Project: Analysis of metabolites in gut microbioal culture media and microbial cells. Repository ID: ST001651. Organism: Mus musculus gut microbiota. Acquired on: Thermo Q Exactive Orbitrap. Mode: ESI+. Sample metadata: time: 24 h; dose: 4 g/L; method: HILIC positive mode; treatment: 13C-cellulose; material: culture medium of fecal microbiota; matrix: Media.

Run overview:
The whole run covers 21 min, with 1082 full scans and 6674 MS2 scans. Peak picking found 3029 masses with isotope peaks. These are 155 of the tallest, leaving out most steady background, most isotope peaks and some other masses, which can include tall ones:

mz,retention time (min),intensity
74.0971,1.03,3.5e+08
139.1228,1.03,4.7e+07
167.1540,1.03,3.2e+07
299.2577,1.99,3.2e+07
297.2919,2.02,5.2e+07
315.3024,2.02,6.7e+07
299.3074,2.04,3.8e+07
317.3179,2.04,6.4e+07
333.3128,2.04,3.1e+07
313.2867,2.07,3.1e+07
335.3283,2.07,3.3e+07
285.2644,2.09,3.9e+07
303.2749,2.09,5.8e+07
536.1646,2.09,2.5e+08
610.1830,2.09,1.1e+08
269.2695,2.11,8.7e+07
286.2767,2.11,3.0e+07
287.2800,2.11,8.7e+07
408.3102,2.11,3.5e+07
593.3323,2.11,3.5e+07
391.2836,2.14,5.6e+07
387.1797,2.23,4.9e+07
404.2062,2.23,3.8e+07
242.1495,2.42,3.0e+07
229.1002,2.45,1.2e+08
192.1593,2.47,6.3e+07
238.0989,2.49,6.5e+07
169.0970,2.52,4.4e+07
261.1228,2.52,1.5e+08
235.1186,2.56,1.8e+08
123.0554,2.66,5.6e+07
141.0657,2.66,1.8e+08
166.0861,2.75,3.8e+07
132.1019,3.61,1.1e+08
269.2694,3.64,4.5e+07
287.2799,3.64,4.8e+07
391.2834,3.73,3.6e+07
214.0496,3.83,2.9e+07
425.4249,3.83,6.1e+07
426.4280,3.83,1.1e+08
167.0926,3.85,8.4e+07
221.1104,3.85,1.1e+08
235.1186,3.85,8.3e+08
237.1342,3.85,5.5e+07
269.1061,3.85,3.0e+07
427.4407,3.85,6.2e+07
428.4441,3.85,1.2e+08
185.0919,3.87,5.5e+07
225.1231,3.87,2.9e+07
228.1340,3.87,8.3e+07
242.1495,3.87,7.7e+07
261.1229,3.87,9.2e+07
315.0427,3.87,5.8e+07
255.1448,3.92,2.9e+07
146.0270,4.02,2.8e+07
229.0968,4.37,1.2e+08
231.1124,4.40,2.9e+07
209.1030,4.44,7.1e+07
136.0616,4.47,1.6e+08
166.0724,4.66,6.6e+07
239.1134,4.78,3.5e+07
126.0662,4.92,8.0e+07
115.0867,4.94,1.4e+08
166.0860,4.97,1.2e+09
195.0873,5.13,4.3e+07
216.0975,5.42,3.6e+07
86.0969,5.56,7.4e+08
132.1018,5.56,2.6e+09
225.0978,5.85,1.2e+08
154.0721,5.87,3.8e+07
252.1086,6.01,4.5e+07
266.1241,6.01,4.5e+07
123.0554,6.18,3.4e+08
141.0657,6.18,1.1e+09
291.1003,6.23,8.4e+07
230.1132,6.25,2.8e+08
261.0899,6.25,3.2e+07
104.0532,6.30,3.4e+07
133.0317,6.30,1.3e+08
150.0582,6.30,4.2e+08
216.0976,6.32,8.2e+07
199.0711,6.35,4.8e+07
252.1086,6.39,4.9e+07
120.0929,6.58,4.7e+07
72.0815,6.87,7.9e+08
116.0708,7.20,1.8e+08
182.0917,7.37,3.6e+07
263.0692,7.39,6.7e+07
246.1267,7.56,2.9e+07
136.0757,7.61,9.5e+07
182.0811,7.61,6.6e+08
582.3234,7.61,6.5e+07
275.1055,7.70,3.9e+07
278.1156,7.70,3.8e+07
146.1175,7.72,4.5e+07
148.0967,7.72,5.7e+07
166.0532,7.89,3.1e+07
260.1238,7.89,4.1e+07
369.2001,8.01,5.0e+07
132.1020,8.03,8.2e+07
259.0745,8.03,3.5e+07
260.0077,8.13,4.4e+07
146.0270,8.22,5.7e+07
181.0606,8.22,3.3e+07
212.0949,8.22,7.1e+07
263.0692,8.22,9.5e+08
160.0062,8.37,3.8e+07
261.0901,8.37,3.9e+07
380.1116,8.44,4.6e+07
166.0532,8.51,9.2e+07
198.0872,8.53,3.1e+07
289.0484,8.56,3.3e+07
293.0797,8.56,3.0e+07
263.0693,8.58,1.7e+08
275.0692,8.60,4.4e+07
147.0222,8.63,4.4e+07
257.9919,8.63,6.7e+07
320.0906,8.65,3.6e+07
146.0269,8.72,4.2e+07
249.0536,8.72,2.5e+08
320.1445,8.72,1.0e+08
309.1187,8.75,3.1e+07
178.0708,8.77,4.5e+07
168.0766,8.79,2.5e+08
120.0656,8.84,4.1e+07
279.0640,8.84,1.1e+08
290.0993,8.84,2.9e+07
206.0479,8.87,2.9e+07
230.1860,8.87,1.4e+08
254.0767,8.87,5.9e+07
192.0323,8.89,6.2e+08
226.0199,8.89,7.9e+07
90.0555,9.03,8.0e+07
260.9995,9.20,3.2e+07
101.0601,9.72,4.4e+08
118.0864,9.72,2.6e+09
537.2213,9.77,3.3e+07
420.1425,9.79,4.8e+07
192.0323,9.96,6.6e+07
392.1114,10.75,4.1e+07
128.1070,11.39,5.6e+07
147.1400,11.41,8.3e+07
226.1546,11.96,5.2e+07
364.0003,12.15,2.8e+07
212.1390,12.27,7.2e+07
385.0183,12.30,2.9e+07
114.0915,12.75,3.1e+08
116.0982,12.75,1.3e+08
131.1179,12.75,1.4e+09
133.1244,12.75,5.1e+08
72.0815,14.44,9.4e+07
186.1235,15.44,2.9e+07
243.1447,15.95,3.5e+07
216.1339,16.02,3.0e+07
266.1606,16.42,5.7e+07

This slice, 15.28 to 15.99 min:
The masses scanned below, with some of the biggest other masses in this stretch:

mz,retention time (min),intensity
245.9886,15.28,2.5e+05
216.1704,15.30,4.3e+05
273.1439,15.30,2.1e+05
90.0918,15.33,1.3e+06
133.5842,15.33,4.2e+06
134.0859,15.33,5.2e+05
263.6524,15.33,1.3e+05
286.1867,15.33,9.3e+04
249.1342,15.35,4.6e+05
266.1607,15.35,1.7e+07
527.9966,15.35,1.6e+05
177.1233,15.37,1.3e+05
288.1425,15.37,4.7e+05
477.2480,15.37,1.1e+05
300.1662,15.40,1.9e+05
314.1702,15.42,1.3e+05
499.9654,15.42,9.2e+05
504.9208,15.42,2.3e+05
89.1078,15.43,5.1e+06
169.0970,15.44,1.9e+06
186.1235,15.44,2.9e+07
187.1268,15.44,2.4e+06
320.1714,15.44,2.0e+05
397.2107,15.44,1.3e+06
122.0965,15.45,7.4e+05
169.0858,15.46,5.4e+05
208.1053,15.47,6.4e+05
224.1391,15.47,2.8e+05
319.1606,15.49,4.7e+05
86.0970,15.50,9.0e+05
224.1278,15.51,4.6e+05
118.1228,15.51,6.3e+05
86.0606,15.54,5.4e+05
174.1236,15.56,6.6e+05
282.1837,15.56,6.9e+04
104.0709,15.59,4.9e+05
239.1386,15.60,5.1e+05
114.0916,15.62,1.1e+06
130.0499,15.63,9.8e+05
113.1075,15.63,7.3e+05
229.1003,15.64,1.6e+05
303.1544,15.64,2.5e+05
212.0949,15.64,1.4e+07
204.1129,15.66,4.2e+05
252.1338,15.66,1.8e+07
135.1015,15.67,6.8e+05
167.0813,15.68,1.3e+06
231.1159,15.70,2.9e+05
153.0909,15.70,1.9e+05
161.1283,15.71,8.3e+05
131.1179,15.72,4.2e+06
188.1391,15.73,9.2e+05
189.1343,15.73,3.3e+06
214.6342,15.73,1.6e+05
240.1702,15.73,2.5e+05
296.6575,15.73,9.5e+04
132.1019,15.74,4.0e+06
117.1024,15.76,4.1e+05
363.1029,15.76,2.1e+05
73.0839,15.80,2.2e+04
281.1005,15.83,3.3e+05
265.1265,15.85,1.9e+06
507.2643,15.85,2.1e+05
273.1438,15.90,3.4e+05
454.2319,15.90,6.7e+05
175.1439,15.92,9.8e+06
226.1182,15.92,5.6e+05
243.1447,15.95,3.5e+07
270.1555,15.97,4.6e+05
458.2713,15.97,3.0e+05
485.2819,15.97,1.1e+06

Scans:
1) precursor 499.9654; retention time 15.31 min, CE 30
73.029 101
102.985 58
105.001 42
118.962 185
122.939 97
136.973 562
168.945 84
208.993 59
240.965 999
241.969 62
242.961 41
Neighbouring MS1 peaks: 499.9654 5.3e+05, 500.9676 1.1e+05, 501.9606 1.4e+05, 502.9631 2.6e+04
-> Reads as inorganic or metal-containing ion. (p = 0.80)

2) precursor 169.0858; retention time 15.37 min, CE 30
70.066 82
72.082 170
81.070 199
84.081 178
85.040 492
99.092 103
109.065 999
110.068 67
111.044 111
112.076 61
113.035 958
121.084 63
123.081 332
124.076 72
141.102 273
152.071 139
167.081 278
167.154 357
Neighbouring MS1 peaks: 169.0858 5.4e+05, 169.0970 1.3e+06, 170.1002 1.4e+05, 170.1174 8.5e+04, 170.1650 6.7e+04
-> Precursor loses CH2O2 to 123.081, C2H4O2 to 109.065. By mass alone: 113.035 C4H5N2O2+, 99.092 C5H11N2+, 81.070 C6H9+. No confident formula. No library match. The spectrum may be mixed.

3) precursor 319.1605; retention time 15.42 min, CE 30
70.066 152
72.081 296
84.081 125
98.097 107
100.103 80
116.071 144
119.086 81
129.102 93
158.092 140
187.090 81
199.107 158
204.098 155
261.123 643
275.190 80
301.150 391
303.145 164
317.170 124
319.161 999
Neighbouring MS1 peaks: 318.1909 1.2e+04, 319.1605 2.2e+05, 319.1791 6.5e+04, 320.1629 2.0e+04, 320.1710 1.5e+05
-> Precursor loses H2O to 301.150. By mass alone: 158.092 C6H12N3O2+, 119.086 C9H11+, 116.071 C5H10NO2+, 98.097 C6H12N+, 84.081 C5H10N+, 72.081 C4H10N+, 70.066 C4H8N+. No confident formula. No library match.

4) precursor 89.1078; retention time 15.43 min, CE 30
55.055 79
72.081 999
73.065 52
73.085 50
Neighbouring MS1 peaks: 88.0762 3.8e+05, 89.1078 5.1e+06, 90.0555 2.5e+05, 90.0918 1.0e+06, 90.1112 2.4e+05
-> C4H13N2+; most likely C4H12N2 as [M+H]+. No structure assigned. (p = 0.81). Class: Organonitrogen compounds.
Annotated peaks:
72.081 C4H10N+
Ranked candidates for C4H12N2 [M+H]+:
Putrescine, NCCCCN: 0.16
1,1-Dimethylethylenediamine, CN(C)CCN: 0.05
N-Ethylethylenediamine, CCNCCN: 0.03
none of these: 0.76

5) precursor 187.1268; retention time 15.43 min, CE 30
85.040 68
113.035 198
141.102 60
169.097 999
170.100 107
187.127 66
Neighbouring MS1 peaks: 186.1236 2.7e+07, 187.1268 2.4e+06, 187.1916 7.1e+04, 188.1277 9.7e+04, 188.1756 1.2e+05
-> Composition C8H16N3O2+; not identified further. The selected precursor is its M+1 isotope peak. (p = 0.98)

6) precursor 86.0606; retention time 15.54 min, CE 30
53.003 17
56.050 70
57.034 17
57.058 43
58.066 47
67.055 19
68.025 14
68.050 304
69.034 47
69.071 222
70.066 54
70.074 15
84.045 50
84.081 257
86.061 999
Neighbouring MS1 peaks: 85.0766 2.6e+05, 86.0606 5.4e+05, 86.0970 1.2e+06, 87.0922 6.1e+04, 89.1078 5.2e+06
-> Precursor loses H2O to 68.050. By mass alone: 84.045 C4H6NO+, 70.066 C4H8N+, 69.034 C4H5O+, 68.050 C4H6N+, 58.066 C3H8N+, 57.034 C3H5O+, 56.050 C3H6N+. No confident formula. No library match. The spectrum may be mixed.

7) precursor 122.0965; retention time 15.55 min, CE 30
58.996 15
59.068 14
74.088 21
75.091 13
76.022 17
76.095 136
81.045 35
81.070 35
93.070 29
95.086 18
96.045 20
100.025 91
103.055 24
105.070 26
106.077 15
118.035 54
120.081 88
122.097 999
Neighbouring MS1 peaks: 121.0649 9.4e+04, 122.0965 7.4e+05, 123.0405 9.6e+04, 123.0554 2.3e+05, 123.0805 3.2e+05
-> Ion formula probably C8H12N+. This ion alone may not settle the call.

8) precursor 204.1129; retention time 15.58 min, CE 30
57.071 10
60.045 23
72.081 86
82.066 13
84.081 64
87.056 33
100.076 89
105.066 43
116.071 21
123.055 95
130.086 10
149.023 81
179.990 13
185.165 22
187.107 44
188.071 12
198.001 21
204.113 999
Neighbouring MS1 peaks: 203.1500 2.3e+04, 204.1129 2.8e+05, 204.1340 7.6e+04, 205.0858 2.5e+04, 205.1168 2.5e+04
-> By mass alone: 100.076 C5H10NO+, 87.056 C3H7N2O+, 84.081 C5H10N+, 82.066 C5H8N+, 72.081 C4H10N+, 60.045 C2H6NO+, 57.071 C4H9+. Ranked ion formulas (unconfirmed): C11H14N3O+, score 0.45. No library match.

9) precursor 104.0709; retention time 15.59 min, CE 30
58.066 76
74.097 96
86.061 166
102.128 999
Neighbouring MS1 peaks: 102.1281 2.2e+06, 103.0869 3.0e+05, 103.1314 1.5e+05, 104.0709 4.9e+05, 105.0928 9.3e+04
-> Ion formula probably C4H10NO2+. Much of the strong signal is not assigned to this ion.

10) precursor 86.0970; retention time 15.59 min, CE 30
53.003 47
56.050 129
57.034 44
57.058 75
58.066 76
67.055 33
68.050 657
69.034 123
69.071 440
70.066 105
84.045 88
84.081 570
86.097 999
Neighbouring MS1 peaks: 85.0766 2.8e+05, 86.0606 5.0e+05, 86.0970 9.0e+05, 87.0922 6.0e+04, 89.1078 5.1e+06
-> C5H12N+; most likely C5H11N as [M+H]+. No structure assigned.

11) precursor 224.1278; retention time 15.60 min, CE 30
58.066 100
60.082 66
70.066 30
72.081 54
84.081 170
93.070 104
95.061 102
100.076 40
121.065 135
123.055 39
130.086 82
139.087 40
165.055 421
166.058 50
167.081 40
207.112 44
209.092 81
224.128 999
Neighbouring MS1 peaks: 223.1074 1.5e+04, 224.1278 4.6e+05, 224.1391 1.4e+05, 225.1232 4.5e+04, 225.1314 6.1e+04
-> Composition C12H18NO3+; not identified further. (p = 0.99).
Annotated peaks:
224.128 C12H18NO3+ precursor
165.055 C9H9O3+
130.086 C6H12NO2+
121.065 C8H9O+
100.076 C5H10NO+
93.070 C7H9+
84.081 C5H10N+
72.081 C4H10N+
70.066 C4H8N+
60.082 C3H10N+
58.066 C3H8N+

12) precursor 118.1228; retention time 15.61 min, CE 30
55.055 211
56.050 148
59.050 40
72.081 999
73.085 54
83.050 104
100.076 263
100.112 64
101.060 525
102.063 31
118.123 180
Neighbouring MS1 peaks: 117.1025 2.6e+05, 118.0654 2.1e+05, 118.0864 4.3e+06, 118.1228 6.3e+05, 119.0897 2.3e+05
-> C6H16NO+; most likely C6H15NO as [M+H]+. No structure assigned. (p = 0.96). Class: Organonitrogen compounds.
Annotated peaks:
118.123 C6H16NO+ precursor
100.112 C6H14N+
72.081 C4H10N+
59.050 C3H7O+
56.050 C3H6N+
55.055 C4H7+
Ranked candidates for C6H15NO [M+H]+:
N,N-Diethylethanolamine, CCN(CC)CCO: 0.30
none of these: 0.70

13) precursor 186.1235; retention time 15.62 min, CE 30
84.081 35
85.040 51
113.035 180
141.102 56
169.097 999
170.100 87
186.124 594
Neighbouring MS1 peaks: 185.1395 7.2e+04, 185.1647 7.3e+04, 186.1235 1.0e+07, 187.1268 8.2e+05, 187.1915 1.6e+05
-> Composition C8H16N3O2+; not identified further. (p = 1.00).
Annotated peaks:
186.124 C8H16N3O2+ precursor
169.097 C8H13N2O2+
141.102 C7H13N2O+
113.035 C4H5N2O2+
85.040 C3H5N2O+
Ranked candidates for C8H15N3O2 [M+H]+:
NCCCCC1NC(=O)CNC1=O: 0.43
none of these: 0.57

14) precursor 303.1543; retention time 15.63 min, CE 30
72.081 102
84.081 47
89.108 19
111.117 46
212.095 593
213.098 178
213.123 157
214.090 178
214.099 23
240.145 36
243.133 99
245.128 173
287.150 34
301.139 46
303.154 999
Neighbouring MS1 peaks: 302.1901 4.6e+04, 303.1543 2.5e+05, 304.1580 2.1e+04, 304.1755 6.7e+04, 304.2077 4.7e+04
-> Precursor loses C2H4O2 to 243.133. By mass alone: 111.117 C8H15+, 84.081 C5H10N+, 72.081 C4H10N+. No confident formula. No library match.

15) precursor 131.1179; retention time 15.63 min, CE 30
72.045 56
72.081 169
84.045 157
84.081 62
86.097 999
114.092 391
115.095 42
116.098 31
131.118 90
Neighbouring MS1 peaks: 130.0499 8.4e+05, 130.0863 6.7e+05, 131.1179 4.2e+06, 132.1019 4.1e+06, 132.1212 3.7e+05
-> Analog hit: C3 1 N-Acyl Cadaverine | C=CC(=O)NCCCCCN | [M+H]+ | delta -26.0157 | -C2H2. Likely C6H14N2O, observed as [M+H]+. Probably C2H2 fewer; the site is not known. The link is tentative.
Annotated peaks:
131.118 C6H15N2O+ precursor
114.092 C6H12NO+
86.097 C5H12N+
84.081 C5H10N+
72.081 C4H10N+
72.045 C3H6NO+

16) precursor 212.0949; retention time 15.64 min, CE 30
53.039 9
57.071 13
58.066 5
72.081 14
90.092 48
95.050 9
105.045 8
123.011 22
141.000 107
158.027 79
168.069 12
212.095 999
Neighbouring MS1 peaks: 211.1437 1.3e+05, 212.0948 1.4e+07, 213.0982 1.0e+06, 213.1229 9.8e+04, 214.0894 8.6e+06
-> Ion formula probably C7H18NO4S+.

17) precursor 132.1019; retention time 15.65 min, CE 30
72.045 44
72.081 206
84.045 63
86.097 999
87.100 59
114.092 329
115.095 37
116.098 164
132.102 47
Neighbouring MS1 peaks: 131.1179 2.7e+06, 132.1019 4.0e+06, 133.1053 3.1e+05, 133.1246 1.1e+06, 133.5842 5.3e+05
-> C6H14NO2+; most likely C6H13NO2 as [M+H]+. No structure assigned. (p = 0.99). Class: Carboxylic acids and derivatives.
Annotated peaks:
132.102 C6H14NO2+ precursor
114.092 C6H12NO+
86.097 C5H12N+
84.045 C4H6NO+
72.081 C4H10N+
72.045 C3H6NO+
Ranked candidates for C6H13NO2 [M+H]+:
Leucine, CC(C)CC(N)C(=O)O: 0.29
Isoleucine, CCC(C)C(N)C(=O)O: 0.10
none of these: 0.61

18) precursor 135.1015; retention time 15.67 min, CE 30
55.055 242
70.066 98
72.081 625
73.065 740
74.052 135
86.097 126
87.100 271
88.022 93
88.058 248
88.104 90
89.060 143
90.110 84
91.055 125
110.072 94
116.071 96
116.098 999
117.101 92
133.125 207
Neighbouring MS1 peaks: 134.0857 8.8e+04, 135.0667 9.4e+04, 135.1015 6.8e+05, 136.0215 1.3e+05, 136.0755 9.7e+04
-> Precursor loses C2H6O to 89.060. By mass alone: 89.060 C4H9O2+, 86.097 C5H12N+, 73.065 C4H9O+, 72.081 C4H10N+, 70.066 C4H8N+. No confident formula. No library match.

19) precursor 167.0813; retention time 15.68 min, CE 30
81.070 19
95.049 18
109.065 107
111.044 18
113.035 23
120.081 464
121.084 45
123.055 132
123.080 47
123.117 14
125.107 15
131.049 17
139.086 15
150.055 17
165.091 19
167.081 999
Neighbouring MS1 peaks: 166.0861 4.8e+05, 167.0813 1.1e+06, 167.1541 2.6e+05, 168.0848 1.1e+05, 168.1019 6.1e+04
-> Composition C8H11N2O2+; not identified further.

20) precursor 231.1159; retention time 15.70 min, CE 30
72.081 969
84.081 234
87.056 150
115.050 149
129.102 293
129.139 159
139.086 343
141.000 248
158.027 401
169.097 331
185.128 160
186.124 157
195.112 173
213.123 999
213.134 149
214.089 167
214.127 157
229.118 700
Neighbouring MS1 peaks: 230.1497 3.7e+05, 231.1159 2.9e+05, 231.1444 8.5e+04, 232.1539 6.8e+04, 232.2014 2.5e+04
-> Ion formula probably C10H17N2O4+. The selected precursor is its M+2 isotope peak. (p = 0.67)

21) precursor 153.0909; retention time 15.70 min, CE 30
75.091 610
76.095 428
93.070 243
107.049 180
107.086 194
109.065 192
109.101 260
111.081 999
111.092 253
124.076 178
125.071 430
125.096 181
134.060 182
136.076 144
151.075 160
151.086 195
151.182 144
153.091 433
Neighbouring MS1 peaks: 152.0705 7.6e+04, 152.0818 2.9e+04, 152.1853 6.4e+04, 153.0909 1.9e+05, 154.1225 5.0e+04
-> Composition C9H13O2+; not identified further.

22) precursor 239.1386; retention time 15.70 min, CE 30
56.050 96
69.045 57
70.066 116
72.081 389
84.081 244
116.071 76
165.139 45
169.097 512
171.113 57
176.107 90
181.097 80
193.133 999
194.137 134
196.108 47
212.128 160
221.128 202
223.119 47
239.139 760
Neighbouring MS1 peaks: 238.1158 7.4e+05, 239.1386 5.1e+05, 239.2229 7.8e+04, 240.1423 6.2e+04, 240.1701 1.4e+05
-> Composition C12H19N2O3+; not identified further. (p = 0.99). Class: Carboxylic acids and derivatives.
Annotated peaks:
239.139 C12H19N2O3+ precursor
221.128 C12H17N2O2+
212.128 C11H18NO3+
193.133 C11H17N2O+
181.097 C9H13N2O2+
176.107 C11H14NO+
171.113 C8H15N2O2+
169.097 C8H13N2O2+
165.139 C10H17N2+
116.071 C5H10NO2+
84.081 C5H10N+
72.081 C4H10N+
70.066 C4H8N+
69.045 C3H5N2+
56.050 C3H6N+

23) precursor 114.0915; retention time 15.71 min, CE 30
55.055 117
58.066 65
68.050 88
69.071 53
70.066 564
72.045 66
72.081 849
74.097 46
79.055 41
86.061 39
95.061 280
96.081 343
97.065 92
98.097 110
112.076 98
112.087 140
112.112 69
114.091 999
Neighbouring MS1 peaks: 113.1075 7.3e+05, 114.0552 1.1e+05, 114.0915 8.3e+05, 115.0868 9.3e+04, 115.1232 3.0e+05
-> Composition C6H12NO+; not identified further. (p = 1.00).
Annotated peaks:
114.091 C6H12NO+ precursor
96.081 C6H10N+
86.061 C4H8NO+
79.055 C6H7+
72.081 C4H10N+
72.045 C3H6NO+
70.066 C4H8N+
69.071 C5H9+
68.050 C4H6N+
58.066 C3H8N+
55.055 C4H7+

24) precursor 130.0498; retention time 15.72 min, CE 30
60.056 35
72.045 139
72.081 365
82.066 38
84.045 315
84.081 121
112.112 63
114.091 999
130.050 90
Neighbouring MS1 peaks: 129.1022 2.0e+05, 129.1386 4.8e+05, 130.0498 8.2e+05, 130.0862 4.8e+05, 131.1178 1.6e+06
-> Ion formula probably C5H8NO3+. Much of the strong signal is not assigned to this ion.

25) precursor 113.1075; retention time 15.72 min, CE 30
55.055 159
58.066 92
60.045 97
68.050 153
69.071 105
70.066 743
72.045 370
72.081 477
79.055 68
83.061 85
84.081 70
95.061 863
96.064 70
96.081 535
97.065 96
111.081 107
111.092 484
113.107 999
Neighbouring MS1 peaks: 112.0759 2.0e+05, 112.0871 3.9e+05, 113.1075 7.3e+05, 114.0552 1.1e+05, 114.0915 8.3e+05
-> Composition C6H13N2+; not identified further. Possibly formed in the source. (p = 0.98).
Annotated peaks:
113.107 C6H13N2+ precursor
96.081 C6H10N+
84.081 C5H10N+
83.061 C4H7N2+
72.081 C4H10N+
70.066 C4H8N+
69.071 C5H9+
68.050 C4H6N+
58.066 C3H8N+
55.055 C4H7+

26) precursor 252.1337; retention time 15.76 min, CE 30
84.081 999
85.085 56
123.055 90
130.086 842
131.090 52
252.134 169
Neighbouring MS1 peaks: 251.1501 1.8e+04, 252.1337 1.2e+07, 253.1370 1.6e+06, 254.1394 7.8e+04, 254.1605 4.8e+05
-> C12H18N3O3+ fits the precursor's mass; [M+H]+ of C12H17N3O3. Structure not assigned.
Annotated peaks:
252.134 C12H18N3O3+ precursor
130.086 C6H12NO2+
123.055 C6H7N2O+
84.081 C5H10N+

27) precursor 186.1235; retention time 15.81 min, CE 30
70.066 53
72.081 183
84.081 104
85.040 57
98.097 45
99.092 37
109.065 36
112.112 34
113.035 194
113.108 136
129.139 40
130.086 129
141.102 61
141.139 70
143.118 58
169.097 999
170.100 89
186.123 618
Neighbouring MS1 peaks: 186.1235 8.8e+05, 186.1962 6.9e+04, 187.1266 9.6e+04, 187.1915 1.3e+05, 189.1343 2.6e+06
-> Composition C8H16N3O2+; not identified further. (p = 0.99).
Annotated peaks:
186.123 C8H16N3O2+ precursor
169.097 C8H13N2O2+
143.118 C7H15N2O+
141.102 C7H13N2O+
130.086 C6H12NO2+
113.108 C6H13N2+
113.035 C4H5N2O2+
98.097 C6H12N+
85.040 C3H5N2O+
84.081 C5H10N+
72.081 C4H10N+
70.066 C4H8N+

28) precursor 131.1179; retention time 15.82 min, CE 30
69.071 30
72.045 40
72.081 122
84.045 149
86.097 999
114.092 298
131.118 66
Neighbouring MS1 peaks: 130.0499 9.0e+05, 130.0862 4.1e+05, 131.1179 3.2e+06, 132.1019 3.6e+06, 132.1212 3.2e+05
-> Composition C6H15N2O+; not identified further. (p = 1.00). Class: Carboxylic acids and derivatives.
Annotated peaks:
131.118 C6H15N2O+ precursor
114.092 C6H12NO+
86.097 C5H12N+
72.081 C4H10N+

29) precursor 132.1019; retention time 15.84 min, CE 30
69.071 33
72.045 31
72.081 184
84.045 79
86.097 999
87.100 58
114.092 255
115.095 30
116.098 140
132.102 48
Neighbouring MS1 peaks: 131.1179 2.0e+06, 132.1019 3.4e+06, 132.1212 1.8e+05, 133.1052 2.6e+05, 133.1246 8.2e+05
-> C6H14NO2+; most likely C6H13NO2 as [M+H]+. No structure assigned. (p = 0.99). Class: Carboxylic acids and derivatives.
Annotated peaks:
132.102 C6H14NO2+ precursor
114.092 C6H12NO+
86.097 C5H12N+
84.045 C4H6NO+
72.081 C4H10N+
Ranked candidates for C6H13NO2 [M+H]+:
Leucine, CC(C)CC(N)C(=O)O: 0.29
Isoleucine, CCC(C)C(N)C(=O)O: 0.10
none of these: 0.61

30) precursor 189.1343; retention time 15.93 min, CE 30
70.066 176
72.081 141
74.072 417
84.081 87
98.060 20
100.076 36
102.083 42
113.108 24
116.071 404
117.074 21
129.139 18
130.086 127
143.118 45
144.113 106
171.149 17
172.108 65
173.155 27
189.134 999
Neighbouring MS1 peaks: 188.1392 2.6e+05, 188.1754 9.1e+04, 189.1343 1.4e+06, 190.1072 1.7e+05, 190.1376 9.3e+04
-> Formula C7H16N4O2, ion [M+H]+. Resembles Targinine (CNC(=N)NCCCC(N)C(=O)O) but not peak for peak; possibly an isomer. Class: Organic acids and derivatives / Carboxylic acids and derivatives.
Annotated peaks:
189.134 C7H17N4O2+ precursor
172.108 C7H14N3O2+
144.113 C6H14N3O+
116.071 C5H10NO2+
72.081 C4H10N+
70.066 C4H8N+

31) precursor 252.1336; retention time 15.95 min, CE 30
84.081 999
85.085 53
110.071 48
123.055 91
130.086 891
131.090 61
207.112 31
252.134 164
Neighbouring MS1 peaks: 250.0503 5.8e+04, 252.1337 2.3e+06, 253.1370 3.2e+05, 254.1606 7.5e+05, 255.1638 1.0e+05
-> Ion C12H18N3O3+; neutral C12H17N3O3, RDBE 6; structure open.
Annotated peaks:
252.134 C12H18N3O3+ precursor
130.086 C6H12NO2+
123.055 C6H7N2O+
110.071 C5H8N3+
84.081 C5H10N+

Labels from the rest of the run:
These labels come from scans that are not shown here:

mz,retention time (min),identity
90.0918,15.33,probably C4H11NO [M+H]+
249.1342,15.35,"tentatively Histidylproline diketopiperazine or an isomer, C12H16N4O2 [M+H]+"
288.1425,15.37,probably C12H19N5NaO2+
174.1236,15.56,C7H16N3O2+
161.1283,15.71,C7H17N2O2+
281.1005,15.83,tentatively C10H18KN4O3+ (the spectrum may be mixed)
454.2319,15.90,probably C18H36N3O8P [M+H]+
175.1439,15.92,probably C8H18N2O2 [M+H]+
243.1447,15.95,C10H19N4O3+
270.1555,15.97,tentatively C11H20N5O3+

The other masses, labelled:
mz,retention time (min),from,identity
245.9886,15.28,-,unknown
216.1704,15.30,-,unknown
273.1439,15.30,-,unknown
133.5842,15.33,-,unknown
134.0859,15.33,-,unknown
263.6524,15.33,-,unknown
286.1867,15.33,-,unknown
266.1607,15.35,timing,probably [M+NH4]+ of the molecule that gives 249.1342 (tentatively Histidylproline diketopiperazine or an isomer)
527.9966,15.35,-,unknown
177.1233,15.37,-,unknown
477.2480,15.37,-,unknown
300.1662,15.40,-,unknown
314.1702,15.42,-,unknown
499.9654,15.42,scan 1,probably an inorganic or metal-containing ion
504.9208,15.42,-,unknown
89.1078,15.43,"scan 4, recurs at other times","probably C4H12N2 [M+H]+ (perhaps background, or a peak's tail)"
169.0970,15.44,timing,probably [M+H-NH3]+ of the molecule that gives 186.1235 (C8H15N3O2)
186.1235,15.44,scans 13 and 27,"C8H16N3O2+, which with 208.1053 and 169.0970 fits [M+H]+ of C8H15N3O2"
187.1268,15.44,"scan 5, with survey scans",probably an isotope peak of 186.1235
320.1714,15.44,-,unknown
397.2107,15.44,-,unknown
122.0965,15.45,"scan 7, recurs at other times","tentatively C8H12N+ (perhaps background, or a peak's tail)"
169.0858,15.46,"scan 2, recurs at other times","unknown (perhaps background, or a peak's tail)"
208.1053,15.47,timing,probably [M+Na]+ of the molecule that gives 186.1235 (C8H15N3O2)
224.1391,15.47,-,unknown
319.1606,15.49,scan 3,unknown
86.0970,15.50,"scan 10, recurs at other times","probably C5H11N [M+H]+ (perhaps background, or a peak's tail)"
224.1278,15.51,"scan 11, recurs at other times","C12H18NO3+ (perhaps background, or a peak's tail)"
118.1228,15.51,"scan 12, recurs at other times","probably C6H15NO [M+H]+ (perhaps background, or a peak's tail)"
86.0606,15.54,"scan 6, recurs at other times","unknown (perhaps background, or a peak's tail)"
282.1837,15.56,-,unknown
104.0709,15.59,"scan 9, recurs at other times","tentatively C4H10NO2+ (the spectrum may be mixed) (perhaps background, or a peak's tail)"
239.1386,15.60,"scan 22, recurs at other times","C12H19N2O3+ (perhaps background, or a peak's tail)"
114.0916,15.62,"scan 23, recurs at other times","C6H12NO+ (perhaps background, or a peak's tail)"
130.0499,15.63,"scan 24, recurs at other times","tentatively C5H8NO3+ (the spectrum may be mixed) (perhaps background, or a peak's tail)"
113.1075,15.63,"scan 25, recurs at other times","C6H13N2+ (perhaps background, or a peak's tail)"
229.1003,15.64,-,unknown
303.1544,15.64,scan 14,unknown
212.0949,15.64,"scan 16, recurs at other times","tentatively C7H18NO4S+ (perhaps background, or a peak's tail)"
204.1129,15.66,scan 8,unknown
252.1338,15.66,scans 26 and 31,probably C12H17N3O3 [M+H]+
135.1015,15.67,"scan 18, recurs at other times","unknown (perhaps background, or a peak's tail)"
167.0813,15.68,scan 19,probably C8H11N2O2+
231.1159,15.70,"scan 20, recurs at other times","perhaps an isotope peak of C10H17N2O4+ (perhaps background, or a peak's tail)"
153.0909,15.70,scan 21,probably C9H13O2+
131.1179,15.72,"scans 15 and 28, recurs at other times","probably C6H14N2O [M+H]+ (perhaps background, or a peak's tail)"
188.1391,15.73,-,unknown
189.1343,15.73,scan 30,"tentatively Targinine or an isomer, C7H16N4O2 [M+H]+"
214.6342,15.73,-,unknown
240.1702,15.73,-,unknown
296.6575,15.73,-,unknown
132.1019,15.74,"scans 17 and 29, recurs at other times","probably C6H13NO2 [M+H]+ (perhaps background, or a peak's tail)"
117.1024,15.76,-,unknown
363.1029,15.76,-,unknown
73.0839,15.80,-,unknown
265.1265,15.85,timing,probably [M+Na]+ of the molecule that gives 243.1447 (C10H18N4O3)
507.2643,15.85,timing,probably [2M+Na]+ of the molecule that gives 243.1447 (C10H18N4O3)
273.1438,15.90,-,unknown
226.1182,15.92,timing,probably [M+H-NH3]+ of the molecule that gives 243.1447 (C10H18N4O3)
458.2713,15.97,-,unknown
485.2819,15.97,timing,probably [2M+H]+ of the molecule that gives 243.1447 (C10H18N4O3)

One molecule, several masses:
- At 15.35 min, 2 masses probably come from one molecule, tentatively Histidylproline diketopiperazine or an isomer (C12H16N4O2): 249.1342 [M+H]+ and 266.1607 [M+NH4]+.
- At 15.44 min, 3 masses probably come from one molecule, C8H15N3O2: 186.1235 [M+H]+, 208.1053 [M+Na]+ and 169.0970 [M+H-NH3]+.
- At 15.95 min, 5 masses probably come from one molecule, C10H18N4O3: 243.1447 [M+H]+, 265.1265 [M+Na]+, 485.2819 [2M+H]+, 507.2643 [2M+Na]+ and 226.1182 [M+H-NH3]+.